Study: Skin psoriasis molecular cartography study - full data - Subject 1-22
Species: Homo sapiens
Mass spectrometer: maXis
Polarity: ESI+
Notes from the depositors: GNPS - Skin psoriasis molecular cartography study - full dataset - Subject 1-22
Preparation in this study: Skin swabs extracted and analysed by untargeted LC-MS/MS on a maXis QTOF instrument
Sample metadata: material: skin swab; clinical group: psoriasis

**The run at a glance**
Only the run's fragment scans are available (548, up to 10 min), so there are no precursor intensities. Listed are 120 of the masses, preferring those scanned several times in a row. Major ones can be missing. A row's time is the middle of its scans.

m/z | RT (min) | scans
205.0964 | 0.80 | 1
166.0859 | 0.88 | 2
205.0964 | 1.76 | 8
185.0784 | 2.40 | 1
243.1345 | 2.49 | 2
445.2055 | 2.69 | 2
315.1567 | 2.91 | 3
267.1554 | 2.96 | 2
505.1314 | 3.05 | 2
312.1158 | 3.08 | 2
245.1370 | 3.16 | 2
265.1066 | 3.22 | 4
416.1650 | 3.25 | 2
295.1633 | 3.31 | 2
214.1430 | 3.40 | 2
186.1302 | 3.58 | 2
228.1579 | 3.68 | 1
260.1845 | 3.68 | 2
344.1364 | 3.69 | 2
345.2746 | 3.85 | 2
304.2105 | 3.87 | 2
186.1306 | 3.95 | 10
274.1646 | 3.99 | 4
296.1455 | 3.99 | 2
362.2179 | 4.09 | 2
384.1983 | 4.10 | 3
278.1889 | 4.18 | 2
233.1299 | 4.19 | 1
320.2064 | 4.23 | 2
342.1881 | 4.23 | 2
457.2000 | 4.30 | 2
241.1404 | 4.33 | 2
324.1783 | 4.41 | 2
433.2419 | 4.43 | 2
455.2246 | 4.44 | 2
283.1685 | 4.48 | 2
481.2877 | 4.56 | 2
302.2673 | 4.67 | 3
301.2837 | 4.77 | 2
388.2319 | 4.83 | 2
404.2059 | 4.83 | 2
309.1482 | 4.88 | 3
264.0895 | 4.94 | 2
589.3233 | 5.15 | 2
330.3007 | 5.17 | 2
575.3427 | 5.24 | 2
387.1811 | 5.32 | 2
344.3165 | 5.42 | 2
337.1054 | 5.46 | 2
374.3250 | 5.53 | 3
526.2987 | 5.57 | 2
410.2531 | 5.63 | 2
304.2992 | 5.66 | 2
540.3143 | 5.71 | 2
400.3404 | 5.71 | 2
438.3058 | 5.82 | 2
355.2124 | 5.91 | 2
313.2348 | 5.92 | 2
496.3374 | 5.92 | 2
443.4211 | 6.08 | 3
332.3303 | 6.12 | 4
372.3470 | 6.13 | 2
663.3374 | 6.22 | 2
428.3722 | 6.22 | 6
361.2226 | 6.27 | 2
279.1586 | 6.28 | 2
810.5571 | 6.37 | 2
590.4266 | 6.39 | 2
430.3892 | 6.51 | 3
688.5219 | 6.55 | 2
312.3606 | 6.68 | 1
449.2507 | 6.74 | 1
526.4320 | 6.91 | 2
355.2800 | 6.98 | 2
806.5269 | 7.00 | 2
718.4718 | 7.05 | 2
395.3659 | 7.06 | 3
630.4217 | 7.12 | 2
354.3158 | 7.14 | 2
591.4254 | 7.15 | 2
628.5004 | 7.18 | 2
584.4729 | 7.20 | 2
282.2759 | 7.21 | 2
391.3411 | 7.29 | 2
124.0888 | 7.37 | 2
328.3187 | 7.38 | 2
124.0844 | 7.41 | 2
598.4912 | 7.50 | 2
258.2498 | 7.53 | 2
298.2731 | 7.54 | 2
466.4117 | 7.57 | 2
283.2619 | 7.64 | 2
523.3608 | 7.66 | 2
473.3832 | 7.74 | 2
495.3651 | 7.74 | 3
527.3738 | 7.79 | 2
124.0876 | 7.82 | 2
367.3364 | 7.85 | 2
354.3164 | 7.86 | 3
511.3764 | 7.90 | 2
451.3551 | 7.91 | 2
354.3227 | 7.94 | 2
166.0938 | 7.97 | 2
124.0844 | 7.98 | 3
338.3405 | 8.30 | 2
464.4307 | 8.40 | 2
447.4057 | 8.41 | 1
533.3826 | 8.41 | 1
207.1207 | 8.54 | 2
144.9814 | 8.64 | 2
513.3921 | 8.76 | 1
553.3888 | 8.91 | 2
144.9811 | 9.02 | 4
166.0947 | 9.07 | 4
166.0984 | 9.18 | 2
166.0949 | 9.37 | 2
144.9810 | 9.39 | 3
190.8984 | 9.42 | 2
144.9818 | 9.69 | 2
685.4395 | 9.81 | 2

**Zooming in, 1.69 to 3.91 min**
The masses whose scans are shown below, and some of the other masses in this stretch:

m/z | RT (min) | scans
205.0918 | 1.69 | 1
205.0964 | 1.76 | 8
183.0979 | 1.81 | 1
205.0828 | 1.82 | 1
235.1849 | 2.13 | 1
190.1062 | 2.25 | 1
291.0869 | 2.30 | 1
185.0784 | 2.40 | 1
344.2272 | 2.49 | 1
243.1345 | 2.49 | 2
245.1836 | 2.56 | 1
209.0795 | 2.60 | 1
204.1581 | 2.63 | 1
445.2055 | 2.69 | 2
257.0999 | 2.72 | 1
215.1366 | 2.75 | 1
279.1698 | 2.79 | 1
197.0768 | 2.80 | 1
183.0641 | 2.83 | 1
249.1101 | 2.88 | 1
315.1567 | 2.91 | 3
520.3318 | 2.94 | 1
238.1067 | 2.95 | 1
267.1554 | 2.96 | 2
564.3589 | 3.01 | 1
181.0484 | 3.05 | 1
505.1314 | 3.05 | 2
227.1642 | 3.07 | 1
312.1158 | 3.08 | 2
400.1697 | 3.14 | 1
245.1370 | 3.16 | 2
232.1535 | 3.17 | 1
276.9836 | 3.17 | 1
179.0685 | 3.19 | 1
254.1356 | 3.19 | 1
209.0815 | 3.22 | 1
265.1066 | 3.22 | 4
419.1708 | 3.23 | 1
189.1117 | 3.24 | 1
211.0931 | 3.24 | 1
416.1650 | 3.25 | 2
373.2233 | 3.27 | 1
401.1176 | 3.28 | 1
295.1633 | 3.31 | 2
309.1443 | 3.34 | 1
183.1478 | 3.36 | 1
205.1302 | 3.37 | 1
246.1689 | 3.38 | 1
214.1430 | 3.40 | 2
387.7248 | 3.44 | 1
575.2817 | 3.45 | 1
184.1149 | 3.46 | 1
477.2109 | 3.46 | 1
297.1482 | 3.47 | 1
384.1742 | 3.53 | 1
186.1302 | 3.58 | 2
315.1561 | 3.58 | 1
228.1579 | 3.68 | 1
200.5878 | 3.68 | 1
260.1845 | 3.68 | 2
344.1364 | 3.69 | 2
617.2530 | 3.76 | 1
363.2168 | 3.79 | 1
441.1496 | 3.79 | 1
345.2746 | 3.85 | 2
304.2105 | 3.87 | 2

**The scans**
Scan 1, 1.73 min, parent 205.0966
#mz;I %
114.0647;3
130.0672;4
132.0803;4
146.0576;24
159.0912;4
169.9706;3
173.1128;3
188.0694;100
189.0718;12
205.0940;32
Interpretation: C11H13N2O2+; most likely C11H12N2O2 as [M+H]+. No structure assigned. This scan alone may not settle the call.
Peaks:
- m/z 132.0803 C9H10N+ (loss of C2H3NO2)
- m/z 159.0912 C10H11N2+ (loss of CH2O2)
- m/z 188.0694 C11H10NO2+ (loss of NH3)
Candidates for C11H12N2O2 [M+H]+, with the chance of each:
- 2-(1H-indol-3-ylmethylamino)acetic acid, O=C(O)CNCc1c[nH]c2ccccc12 (0.12)
- Tryptophan, NC(Cc1c[nH]c2ccccc12)C(=O)O (0.12)
- Isotryptophan, NC(Cc1cc2ccccc2[nH]1)C(=O)O (0.07)
- not listed (0.69)

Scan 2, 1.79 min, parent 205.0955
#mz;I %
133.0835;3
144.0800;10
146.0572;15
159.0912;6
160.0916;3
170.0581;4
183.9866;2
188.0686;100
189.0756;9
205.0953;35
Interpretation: Ion formula probably C11H13N2O2+. This scan alone may not settle the call.

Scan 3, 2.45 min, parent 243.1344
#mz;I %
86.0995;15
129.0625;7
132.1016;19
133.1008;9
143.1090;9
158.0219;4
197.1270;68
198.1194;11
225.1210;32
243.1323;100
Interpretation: C11H19N2O4+; most likely C11H18N2O4 as [M+H]+. No structure assigned. This scan alone may not settle the call.
Peaks:
- m/z 132.1016 C6H14NO2+
- m/z 133.1008 C10H13+
- m/z 197.1270 C10H17N2O2+ (loss of CH2O2)
- m/z 243.1323 C11H19N2O4+ precursor
Candidates for C11H18N2O4 [M+H]+, with the chance of each:
- Pyroglutamylleucine, CC(C)CC(NC(=O)C1CCC(=O)N1)C(=O)O (0.37)
- PyroglutamylIsoleucine, CCC(C)C(NC(=O)C1CCC(=O)N1)C(=O)O (0.10)
- 2-[(5-oxopyrrolidine-2-carbonyl)amino]hexanoic acid, CCCCC(NC(=O)C1CCC(=O)N1)C(=O)O (0.04)
- not listed (0.49)

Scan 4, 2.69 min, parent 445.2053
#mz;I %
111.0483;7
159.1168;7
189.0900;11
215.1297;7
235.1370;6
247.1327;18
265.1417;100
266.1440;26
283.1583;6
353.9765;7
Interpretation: C21H33O10+; most likely C21H32O10 as [M+H]+. No structure assigned. This scan alone may not settle the call.
Peaks:
- m/z 159.1168 C12H15+
- m/z 189.0900 C12H13O2+
- m/z 247.1327 C15H19O3+
- m/z 265.1417 C15H21O4+
Candidates for C21H32O10 [M+H]+, with the chance of each:
- dihydrophaseic acid 4-O-glucoside, CC(C=CC1(O)C2(C)COC1(C)CC(OC1OC(CO)C(O)C(O)C1O)C2)=CC(=O)O (0.35)
- not listed (0.65)

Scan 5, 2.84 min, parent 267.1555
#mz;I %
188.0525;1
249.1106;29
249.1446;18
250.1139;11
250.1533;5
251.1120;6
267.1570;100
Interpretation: Ion formula C13H24NaO4+; adduct and structure open.

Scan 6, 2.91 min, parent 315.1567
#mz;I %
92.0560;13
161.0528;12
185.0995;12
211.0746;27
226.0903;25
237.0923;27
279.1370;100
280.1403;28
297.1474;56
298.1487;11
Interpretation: C19H23O4+; most likely C19H22O4 as [M+H]+. No structure assigned. This scan alone may not settle the call.
Peaks:
- m/z 211.0746 C14H11O2+
- m/z 237.0923 C16H13O2+
- m/z 279.1370 C19H19O2+ (loss of 2 H2O)
- m/z 297.1474 C19H21O3+ (loss of H2O)

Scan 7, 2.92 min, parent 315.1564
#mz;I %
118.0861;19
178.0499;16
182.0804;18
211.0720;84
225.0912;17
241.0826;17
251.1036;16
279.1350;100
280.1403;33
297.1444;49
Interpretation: Ion formula C19H23O4+; adduct and structure open. This scan alone may not settle the call. Some main peaks are unassigned, so the spectrum may be mixed.

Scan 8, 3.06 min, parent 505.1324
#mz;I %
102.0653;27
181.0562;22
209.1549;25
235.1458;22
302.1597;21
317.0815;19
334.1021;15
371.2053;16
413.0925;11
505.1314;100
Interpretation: Ion formula probably C22H26NaO12+. This scan alone may not settle the call.

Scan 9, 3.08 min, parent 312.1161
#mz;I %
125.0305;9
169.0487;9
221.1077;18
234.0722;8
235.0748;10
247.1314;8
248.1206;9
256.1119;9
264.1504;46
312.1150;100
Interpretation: C17H18N3OS+; most likely C17H17N3OS as [M+H]+. No structure assigned. This scan alone may not settle the call.
Peaks:
- m/z 125.0305 C6H7NS+•
- m/z 221.1077 C15H13N2+ (loss of C2H5NOS)
- m/z 235.0748 C14H9N3O+•
- m/z 264.1504 C17H18N3+ (loss of OS)
- m/z 312.1150 C17H18N3OS+ precursor
Candidates for C17H17N3OS [M+H]+, with the chance of each:
- 6-piperazin-1-ylbenzo[b][1,4]benzothiazepine 11-oxide, O=S1c2ccccc2N=C(N2CCNCC2)c2ccccc21 (0.24)
- not listed (0.76)

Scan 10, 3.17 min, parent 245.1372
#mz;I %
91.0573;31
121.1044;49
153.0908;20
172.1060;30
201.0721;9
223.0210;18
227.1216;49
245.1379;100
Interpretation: Ion formula C12H21O5+; adduct and structure open. This scan alone may not settle the call. Some main peaks are unassigned, so the spectrum may be mixed.

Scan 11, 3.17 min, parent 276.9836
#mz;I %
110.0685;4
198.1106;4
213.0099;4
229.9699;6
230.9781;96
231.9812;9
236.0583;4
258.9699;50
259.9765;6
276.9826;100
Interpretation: Likely inorganic or metal-containing ion.

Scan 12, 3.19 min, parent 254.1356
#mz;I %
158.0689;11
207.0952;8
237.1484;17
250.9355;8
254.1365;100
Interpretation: Ion formula C11H21NNaO4+; adduct and structure open. This scan alone may not settle the call.

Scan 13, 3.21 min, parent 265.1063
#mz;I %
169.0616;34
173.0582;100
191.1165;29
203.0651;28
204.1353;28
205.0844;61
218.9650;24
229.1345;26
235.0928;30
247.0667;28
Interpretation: Ion formula probably C14H17O5+. Possibly formed in the source. Some main peaks are unassigned, so the spectrum may be mixed.

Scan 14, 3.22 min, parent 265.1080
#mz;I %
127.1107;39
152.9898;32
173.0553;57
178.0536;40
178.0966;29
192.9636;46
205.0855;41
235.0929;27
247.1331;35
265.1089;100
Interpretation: Ion formula C14H17O5+; adduct and structure open. This scan alone may not settle the call.

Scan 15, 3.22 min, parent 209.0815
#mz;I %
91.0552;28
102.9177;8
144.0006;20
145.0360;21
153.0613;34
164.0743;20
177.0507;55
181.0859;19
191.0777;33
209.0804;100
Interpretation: C11H13O4+; most likely C11H12O4 as [M+H]+. No structure assigned. Some main peaks are unassigned, so the spectrum may be mixed.

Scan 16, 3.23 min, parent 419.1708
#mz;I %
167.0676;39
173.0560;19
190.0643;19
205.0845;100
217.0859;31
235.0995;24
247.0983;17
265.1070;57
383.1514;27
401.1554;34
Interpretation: Tentatively syringaresinol, COc1cc(C2OCC3C(c4cc(OC)c(O)c(OC)c4)OCC23)cc(OC)c1O (C22H26O8, [M+H]+).
Peaks:
- m/z 205.0845 C12H13O3+
- m/z 217.0859 C13H13O3+
- m/z 265.1070 C14H17O5+
- m/z 383.1514 C22H23O6+ (loss of 2 H2O)
Candidates for C22H26O8 [M+H]+, with the chance of each:
- syringaresinol, COc1cc(C2OCC3C(c4cc(OC)c(O)c(OC)c4)OCC23)cc(OC)c1O (0.58)
- not listed (0.42)

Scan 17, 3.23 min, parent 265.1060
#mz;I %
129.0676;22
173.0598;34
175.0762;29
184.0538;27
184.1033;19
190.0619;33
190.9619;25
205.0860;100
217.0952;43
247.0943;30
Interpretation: Ion formula probably C14H17O5+. Possibly formed in the source.
Peaks:
- m/z 173.0598 C11H9O2+ (loss of C3H8O3)
- m/z 175.0762 C11H11O2+ (loss of C3H6O3)
- m/z 190.0619 C11H10O3+•
- m/z 205.0860 C12H13O3+ (loss of C2H4O2)
- m/z 247.0943 C14H15O4+ (loss of H2O)

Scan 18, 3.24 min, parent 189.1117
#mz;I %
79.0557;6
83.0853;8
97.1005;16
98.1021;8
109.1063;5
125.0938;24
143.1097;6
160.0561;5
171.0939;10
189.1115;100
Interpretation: C9H17O4+; most likely C9H16O4 as [M+H]+. No structure assigned.

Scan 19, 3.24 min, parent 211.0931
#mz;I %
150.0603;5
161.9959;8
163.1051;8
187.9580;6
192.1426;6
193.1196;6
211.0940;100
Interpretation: Comes out with scan 18, and together they fit one molecule, C9H16O4, as [M+H]+ there and [M+Na]+ here. So this ion is probably C9H16NaO4+.

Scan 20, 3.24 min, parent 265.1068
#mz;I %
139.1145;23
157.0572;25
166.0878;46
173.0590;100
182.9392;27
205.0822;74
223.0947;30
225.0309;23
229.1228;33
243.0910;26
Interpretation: Ion formula probably C14H17O5+. Possibly formed in the source. Some main peaks are unassigned, so the spectrum may be mixed.

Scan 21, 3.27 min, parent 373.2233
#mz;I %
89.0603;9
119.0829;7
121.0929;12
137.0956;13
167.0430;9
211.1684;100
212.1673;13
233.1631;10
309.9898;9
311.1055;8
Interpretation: C19H33O7+; most likely C19H32O7 as [M+H]+. No structure assigned.
Peaks:
- m/z 89.0603 C4H9O2+
- m/z 137.0956 C9H13O+
- m/z 211.1684 C13H23O2+
Candidates for C19H32O7 [M+H]+, with the chance of each:
- Megastigm-5-en-4-one 9-glucoside, CC1=C(CCC(C)OC2OC(CO)C(O)C(O)C2O)C(C)(C)CCC1=O (0.16)
- CC1=CC(=O)CC(C)(C)C1CCC(C)OC1OC(CO)C(O)C(O)C1O (0.11)
- not listed (0.73)

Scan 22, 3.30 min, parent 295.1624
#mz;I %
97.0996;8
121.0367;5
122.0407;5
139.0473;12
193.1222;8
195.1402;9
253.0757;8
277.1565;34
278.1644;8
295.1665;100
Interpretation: Ion formula probably C15H23N2O4+. This scan alone may not settle the call.

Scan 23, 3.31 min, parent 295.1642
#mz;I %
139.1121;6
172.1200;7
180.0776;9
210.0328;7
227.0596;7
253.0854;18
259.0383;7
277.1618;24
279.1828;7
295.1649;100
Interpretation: Ion formula probably C15H23N2O4+. This scan alone may not settle the call.

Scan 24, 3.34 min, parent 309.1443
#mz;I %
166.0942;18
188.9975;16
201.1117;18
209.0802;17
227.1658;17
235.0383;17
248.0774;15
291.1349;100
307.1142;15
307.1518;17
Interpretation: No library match. Candidate ion formulas, none certain: C15H21N2O5+ 0.75. If right, neutral C15H20N2O5, [M+H]+. Under C15H21N2O5+: fragments: 291.1349 C15H19N2O4+, 209.0802 C11H13O4+, 201.1117 C10H17O4+. Mass differences fit H2O to 291.1349.

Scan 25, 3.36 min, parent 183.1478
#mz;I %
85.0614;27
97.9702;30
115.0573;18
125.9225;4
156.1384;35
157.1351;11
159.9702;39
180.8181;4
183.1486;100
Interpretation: Ion formula probably C10H19N2O+.

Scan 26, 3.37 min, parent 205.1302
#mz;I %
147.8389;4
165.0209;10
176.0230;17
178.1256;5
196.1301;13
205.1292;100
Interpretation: Ion formula probably C10H18N2NaO+. This scan alone may not settle the call.

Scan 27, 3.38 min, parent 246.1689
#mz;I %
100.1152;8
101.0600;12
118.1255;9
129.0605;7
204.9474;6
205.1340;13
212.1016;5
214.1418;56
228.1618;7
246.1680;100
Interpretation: Ion formula probably C12H24NO4+. This scan alone may not settle the call.

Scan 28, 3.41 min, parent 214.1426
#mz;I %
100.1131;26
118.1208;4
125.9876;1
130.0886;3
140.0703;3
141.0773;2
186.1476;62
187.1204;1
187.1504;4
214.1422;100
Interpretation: Ion formula probably C11H20NO3+.
Peaks:
- m/z 100.1131 C6H14N+
- m/z 140.0703 C7H10NO2+ (loss of C4H10O)
- m/z 186.1476 C10H20NO2+ (loss of CO)
- m/z 214.1422 C11H20NO3+ precursor

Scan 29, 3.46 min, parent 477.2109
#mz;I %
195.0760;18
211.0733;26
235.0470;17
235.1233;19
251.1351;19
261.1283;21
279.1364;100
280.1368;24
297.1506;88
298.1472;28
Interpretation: Ion formula C25H33O9+; adduct and structure open. This scan alone may not settle the call.

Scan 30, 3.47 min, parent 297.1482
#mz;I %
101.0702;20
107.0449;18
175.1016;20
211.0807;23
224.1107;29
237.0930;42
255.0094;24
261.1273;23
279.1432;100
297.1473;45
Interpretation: Ion formula probably C19H21O3+. Some main peaks are unassigned, so the spectrum may be mixed.

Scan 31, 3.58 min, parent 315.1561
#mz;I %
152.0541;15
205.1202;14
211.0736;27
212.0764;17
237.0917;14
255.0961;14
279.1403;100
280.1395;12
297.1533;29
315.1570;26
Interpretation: Ion formula C19H23O4+; adduct and structure open. This scan alone may not settle the call.

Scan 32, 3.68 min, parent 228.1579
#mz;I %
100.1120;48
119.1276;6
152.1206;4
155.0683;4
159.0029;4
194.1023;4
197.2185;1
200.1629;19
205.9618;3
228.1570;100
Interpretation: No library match. Candidate ion formulas, none certain: C12H22NO3+ 0.34. Mass differences fit CO to 200.1629. By mass alone: 100.1120 C6H14N+.

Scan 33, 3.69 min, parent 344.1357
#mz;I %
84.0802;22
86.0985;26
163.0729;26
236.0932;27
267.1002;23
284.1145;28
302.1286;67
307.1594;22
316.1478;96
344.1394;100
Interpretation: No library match. No formula scored well. Mass differences fit C2H4O2 to 284.1145. By mass alone: 84.0802 C5H10N+.

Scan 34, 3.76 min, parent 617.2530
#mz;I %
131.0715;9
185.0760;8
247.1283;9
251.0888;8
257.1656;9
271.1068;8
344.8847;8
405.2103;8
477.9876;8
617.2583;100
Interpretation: Ion formula probably C30H42NaO12+. This scan alone may not settle the call.

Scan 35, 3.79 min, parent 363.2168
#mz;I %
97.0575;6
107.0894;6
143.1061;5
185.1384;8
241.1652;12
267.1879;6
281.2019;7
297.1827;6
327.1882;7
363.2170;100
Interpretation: Ion formula C21H31O5+; adduct and structure open. This scan alone may not settle the call.

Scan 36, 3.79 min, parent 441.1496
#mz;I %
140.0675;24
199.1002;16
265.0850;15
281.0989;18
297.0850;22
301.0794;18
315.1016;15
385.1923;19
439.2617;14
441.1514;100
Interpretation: Ion formula probably C22H26NaO8+. This scan alone may not settle the call.

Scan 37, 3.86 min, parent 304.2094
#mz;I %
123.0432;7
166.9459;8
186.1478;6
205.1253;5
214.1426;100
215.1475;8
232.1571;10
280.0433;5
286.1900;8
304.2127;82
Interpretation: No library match. Candidate ion formulas, none certain: C15H30NO5+ 0.14.

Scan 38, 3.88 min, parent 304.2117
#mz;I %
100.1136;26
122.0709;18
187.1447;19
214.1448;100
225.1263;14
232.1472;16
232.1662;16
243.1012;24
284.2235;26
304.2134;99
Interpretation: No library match. Candidate ion formulas, none certain: C15H30NO5+ 0.14.

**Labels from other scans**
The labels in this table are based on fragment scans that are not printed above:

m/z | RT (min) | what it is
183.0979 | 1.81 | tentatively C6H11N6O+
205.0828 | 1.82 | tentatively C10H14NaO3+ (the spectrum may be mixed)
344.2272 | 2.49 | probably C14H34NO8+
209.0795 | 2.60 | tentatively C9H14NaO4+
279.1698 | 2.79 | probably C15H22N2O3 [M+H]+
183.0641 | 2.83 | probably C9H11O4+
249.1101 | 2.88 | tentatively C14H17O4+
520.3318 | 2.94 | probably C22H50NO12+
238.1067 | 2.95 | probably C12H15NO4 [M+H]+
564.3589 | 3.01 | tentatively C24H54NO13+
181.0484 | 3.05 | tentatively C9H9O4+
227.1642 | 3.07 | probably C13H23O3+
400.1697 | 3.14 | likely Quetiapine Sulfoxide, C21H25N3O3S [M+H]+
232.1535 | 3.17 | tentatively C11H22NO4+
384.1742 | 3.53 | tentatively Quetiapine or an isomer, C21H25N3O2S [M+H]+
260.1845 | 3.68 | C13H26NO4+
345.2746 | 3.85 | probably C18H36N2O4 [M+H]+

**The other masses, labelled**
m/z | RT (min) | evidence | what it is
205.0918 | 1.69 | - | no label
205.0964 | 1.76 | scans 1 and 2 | probably C11H12N2O2 [M+H]+
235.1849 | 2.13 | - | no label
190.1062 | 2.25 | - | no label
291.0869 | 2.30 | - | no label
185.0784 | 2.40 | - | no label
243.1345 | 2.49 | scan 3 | probably C11H18N2O4 [M+H]+
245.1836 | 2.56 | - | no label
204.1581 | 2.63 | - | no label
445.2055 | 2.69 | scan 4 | probably C21H32O10 [M+H]+
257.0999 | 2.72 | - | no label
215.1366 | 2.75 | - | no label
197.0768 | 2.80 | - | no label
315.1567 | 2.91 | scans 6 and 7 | probably C19H22O4 [M+H]+
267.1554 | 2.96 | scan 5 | probably C13H24NaO4+
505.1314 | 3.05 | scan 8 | tentatively C22H26NaO12+
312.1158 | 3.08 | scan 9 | probably C17H17N3OS [M+H]+
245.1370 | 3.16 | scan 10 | probably C12H21O5+ (the spectrum may be mixed)
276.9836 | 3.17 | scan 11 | probably an inorganic or metal-containing ion
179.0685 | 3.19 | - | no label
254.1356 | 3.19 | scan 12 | probably C11H21NNaO4+
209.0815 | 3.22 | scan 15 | probably C11H12O4 [M+H]+ (the spectrum may be mixed)
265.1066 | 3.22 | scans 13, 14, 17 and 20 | tentatively C14H17O5+ (the spectrum may be mixed)
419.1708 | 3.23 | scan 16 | tentatively syringaresinol, C22H26O8 [M+H]+
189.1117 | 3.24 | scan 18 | probably C9H16O4 [M+H]+
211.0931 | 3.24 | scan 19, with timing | probably [M+Na]+ of the molecule that gives 189.1117 (C9H16O4)
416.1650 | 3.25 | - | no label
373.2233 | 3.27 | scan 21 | probably C19H32O7 [M+H]+
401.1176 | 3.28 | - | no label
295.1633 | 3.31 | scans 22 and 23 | tentatively C15H23N2O4+
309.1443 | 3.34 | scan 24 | no label
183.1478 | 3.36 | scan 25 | tentatively C10H19N2O+
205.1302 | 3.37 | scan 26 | tentatively C10H18N2NaO+
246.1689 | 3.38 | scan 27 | tentatively C12H24NO4+
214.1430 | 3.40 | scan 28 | tentatively C11H20NO3+
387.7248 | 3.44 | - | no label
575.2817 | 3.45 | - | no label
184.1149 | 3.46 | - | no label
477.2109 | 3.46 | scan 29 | probably C25H33O9+
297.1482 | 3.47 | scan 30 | tentatively C19H21O3+ (the spectrum may be mixed)
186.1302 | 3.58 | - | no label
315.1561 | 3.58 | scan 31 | probably C19H23O4+
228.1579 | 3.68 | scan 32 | no label
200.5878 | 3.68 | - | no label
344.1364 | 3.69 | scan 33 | no label
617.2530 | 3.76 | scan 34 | tentatively C30H42NaO12+
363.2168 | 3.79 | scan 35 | probably C21H31O5+
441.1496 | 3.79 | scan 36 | tentatively C22H26NaO8+
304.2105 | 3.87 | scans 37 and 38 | no label

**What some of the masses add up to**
- At 3.24 min, 2 masses probably come from one molecule, C9H16O4: 189.1117 [M+H]+ and 211.0931 [M+Na]+.